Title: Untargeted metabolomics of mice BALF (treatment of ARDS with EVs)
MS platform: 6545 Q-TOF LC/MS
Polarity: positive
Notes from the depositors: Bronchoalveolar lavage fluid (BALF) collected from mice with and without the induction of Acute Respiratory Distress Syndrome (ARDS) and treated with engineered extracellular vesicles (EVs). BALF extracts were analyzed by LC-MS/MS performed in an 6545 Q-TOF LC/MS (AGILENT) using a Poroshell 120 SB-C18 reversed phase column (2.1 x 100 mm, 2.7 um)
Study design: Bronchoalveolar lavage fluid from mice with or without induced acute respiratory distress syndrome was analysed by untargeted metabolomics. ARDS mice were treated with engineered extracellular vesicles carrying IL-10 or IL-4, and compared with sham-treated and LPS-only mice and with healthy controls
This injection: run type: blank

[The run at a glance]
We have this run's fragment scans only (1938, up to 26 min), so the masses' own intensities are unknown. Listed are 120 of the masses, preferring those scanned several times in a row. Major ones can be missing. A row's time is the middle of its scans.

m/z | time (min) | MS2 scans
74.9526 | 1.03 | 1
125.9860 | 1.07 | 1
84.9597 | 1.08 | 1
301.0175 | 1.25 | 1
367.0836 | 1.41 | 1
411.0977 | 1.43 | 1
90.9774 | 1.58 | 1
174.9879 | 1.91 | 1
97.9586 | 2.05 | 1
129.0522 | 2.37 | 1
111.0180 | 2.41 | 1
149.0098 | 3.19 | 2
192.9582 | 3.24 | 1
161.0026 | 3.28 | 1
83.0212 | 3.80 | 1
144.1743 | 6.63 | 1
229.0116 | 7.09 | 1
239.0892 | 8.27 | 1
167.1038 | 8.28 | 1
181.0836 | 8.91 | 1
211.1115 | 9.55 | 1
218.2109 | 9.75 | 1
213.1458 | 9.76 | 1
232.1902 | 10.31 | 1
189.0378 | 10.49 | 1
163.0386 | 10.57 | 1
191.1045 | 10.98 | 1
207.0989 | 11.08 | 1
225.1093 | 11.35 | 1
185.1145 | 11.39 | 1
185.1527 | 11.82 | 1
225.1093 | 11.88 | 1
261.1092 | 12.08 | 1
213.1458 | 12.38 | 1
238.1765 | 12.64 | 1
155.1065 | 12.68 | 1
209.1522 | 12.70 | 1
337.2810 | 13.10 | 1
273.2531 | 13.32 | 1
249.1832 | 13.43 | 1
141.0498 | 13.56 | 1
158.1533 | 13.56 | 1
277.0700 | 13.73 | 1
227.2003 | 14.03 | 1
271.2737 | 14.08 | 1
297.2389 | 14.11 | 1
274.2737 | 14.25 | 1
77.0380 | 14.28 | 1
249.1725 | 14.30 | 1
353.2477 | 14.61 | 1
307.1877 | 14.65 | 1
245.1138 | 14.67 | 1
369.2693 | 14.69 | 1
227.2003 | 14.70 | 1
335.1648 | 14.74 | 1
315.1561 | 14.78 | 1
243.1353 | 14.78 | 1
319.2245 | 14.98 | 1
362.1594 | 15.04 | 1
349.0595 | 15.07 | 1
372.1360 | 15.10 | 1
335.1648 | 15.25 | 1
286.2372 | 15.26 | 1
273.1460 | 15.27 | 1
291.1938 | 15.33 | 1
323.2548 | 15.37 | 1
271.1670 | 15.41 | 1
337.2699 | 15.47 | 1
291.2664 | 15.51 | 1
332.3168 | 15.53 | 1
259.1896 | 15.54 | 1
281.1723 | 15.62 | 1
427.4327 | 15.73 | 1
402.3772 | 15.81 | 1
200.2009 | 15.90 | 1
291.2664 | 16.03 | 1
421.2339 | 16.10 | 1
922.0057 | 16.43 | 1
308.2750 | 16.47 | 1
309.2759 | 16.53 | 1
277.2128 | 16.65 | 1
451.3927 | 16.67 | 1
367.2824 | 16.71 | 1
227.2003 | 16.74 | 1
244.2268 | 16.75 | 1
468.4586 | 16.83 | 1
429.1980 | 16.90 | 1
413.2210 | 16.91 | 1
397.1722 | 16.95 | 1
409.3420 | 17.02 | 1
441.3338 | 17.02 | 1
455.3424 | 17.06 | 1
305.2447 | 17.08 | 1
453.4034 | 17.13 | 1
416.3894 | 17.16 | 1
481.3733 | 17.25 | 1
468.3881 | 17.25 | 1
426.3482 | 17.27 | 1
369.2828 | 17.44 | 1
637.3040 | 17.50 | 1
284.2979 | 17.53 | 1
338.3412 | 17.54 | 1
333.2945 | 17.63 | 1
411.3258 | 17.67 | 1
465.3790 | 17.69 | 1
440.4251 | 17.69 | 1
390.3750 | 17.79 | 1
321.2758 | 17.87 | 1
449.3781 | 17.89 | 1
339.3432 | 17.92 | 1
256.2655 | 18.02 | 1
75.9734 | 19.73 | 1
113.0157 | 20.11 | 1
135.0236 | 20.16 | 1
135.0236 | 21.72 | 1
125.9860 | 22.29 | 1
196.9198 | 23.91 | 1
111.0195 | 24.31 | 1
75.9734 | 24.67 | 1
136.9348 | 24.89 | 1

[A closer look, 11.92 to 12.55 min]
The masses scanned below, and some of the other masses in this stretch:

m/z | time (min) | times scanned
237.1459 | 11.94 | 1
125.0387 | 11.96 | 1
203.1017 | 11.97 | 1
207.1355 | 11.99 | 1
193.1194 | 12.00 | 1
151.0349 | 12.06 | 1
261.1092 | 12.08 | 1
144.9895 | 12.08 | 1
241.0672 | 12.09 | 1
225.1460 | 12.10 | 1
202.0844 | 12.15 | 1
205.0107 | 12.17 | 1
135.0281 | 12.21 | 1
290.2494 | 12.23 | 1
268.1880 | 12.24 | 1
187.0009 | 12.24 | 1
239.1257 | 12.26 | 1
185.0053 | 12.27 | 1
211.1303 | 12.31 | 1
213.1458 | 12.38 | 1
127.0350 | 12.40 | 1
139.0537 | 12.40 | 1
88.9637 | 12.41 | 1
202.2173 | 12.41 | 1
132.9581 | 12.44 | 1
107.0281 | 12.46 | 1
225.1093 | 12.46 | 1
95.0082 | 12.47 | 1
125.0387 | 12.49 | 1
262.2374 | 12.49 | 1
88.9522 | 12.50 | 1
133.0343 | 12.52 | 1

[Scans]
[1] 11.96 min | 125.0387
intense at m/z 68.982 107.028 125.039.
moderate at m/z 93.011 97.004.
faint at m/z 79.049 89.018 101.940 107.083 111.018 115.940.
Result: Reads as aluminium adduct ion (AlC2H10O4+). (p = 0.79)

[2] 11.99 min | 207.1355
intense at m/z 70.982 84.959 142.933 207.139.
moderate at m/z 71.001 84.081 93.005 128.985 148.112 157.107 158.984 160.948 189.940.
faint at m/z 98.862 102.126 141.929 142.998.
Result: No formula scored well. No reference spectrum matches.

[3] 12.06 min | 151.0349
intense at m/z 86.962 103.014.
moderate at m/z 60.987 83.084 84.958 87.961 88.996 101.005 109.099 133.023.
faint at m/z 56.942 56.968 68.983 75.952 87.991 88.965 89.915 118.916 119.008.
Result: Neutral losses: H2O to 133.023. No formula scored well. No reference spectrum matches.

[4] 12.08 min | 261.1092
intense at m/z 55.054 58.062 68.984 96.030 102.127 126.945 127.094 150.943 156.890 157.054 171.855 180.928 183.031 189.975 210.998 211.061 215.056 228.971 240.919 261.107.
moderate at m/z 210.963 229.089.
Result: Candidate ion formulas, none certain: C10H17N2O6+, score 0.45. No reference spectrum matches.

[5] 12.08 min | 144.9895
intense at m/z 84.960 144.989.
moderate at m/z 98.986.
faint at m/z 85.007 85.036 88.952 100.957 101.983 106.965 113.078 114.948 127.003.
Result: Reads as inorganic or metal-containing ion. (p = 0.80)

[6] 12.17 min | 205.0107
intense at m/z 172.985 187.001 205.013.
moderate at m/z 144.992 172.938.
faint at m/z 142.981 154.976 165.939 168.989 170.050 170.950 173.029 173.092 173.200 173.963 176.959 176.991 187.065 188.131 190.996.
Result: Neutral losses: H2O to 187.001. Candidate ion formulas, none certain: C3H10O8P+, score 0.68; C6H9N2O2S2+, score 0.14. If right, neutral C3H9O8P, [M+H]+. If C3H10O8P+: assigned product ions: 187.001 C3H8O7P+, 172.985 C2H6O7P+, 168.989 C3H6O6P+. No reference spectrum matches.

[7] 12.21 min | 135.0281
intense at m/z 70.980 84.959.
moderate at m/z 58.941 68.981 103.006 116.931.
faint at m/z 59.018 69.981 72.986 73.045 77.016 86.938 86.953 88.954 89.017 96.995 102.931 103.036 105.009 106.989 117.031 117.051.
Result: Reads as inorganic or metal-containing ion. (p = 0.80)

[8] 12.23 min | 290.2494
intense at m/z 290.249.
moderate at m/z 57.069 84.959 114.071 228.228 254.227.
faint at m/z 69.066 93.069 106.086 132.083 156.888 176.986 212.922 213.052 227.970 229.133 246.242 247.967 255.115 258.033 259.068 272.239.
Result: Ion formula probably C19H32NO+.

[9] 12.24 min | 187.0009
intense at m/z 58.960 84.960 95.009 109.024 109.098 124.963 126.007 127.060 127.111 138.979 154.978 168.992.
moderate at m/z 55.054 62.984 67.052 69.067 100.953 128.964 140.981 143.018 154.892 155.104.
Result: Ion formula probably C3H8O7P+. Some main peaks are unassigned, so the spectrum may be mixed.

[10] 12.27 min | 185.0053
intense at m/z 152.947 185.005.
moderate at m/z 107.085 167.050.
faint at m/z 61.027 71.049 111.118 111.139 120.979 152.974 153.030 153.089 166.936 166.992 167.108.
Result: Ion formula probably C5H6NaO6+. The call may need more than this one scan.

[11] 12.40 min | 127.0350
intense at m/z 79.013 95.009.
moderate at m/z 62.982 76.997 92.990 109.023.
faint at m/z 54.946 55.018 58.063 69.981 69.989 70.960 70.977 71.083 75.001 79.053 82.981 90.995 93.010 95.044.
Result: Reads as magnesium adduct ion (MgC3H7N2O2+). (p = 0.71)

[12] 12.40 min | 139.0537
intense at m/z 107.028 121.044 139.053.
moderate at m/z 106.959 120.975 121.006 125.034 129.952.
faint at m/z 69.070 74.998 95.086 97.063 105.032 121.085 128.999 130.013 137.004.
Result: Neutral losses: H2O to 121.044, CH4O to 107.028. No formula scored well. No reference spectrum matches.

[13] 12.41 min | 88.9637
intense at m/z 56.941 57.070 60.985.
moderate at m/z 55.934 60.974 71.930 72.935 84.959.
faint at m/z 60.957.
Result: Reads as inorganic or metal-containing ion. (p = 0.80)

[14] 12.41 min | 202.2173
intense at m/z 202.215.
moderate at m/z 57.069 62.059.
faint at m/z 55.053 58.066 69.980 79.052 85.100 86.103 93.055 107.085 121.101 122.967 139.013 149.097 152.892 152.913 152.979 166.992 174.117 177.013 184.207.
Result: C12H28NO+; most likely C12H27NO as [M+H]+. No structure assigned. (p = 0.83).
Annotated peaks: 55.053 = C4H7+ | 57.069 = C4H9+ (loss of C8H19NO) | 58.066 = C3H8N+ (loss of C9H20O) | 62.059 = C2H8NO+ (loss of C10H20) | 85.100 = C6H13+ (loss of C6H15NO) | 184.207 = C12H26N+ (loss of H2O) | 202.215 = precursor

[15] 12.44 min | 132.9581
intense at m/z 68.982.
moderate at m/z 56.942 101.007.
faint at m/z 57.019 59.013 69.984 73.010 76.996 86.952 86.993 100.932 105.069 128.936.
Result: Reads as inorganic or metal-containing ion. (p = 0.80)

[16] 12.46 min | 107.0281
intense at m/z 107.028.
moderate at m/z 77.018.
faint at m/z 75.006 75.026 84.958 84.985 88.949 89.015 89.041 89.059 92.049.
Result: Neutral losses: CH2O to 77.018. No formula scored well. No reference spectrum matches.

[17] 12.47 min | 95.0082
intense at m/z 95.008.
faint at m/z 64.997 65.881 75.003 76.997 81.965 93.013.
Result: Neutral losses: H2O to 76.997, CH2O to 64.997. No formula scored well. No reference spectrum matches.

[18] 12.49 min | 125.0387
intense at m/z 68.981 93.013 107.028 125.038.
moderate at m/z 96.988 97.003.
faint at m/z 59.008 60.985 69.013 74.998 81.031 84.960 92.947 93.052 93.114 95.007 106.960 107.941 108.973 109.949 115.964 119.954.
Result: Reads as aluminium adduct ion (AlC2H10O4+). (p = 0.56)

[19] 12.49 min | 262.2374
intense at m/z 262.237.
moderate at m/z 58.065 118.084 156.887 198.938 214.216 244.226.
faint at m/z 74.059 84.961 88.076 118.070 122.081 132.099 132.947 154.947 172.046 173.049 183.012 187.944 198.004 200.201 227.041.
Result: The ion is C14H32NO3+. This scan alone may not settle the call.

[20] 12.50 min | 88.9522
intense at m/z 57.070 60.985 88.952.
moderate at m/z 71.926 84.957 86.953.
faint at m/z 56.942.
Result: Reads as inorganic or metal-containing ion. (p = 0.80)

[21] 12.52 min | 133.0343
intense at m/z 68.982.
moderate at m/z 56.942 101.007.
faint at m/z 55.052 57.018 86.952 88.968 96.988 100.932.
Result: Reads as magnesium adduct ion (MgC3H9O4+). (p = 0.74)

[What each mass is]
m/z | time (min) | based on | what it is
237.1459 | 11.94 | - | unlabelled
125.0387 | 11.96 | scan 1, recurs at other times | probably an aluminium adduct ion (perhaps background, or a peak's tail)
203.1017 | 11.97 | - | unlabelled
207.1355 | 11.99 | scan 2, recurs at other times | unlabelled (perhaps background, or a peak's tail)
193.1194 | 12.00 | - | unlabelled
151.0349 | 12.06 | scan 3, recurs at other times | unlabelled (perhaps background, or a peak's tail)
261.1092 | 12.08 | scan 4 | unlabelled
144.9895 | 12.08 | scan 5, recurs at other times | probably an inorganic or metal-containing ion (perhaps background, or a peak's tail)
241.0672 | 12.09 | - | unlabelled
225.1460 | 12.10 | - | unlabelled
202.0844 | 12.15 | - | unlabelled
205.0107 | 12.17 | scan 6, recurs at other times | unlabelled (perhaps background, or a peak's tail)
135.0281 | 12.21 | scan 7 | probably an inorganic or metal-containing ion
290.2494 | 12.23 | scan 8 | tentatively C19H32NO+
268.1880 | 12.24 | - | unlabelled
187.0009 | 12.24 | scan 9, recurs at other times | tentatively C3H8O7P+ (the spectrum may be mixed) (perhaps background, or a peak's tail)
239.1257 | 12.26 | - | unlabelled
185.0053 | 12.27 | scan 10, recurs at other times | tentatively C5H6NaO6+ (perhaps background, or a peak's tail)
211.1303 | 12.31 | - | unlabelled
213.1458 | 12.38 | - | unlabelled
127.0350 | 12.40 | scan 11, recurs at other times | probably a magnesium adduct ion (perhaps background, or a peak's tail)
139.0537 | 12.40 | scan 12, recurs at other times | unlabelled (perhaps background, or a peak's tail)
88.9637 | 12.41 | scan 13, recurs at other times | probably an inorganic or metal-containing ion (perhaps background, or a peak's tail)
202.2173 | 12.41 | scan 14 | probably C12H27NO [M+H]+
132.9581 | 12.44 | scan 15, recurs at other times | probably an inorganic or metal-containing ion (perhaps background, or a peak's tail)
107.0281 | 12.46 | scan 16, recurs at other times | unlabelled (perhaps background, or a peak's tail)
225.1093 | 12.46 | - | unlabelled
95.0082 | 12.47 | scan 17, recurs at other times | unlabelled (perhaps background, or a peak's tail)
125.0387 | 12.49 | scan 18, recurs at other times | probably an aluminium adduct ion (perhaps background, or a peak's tail)
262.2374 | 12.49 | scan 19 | probably C14H32NO3+
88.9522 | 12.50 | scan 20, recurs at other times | probably an inorganic or metal-containing ion (perhaps background, or a peak's tail)
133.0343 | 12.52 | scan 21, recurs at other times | probably a magnesium adduct ion (perhaps background, or a peak's tail)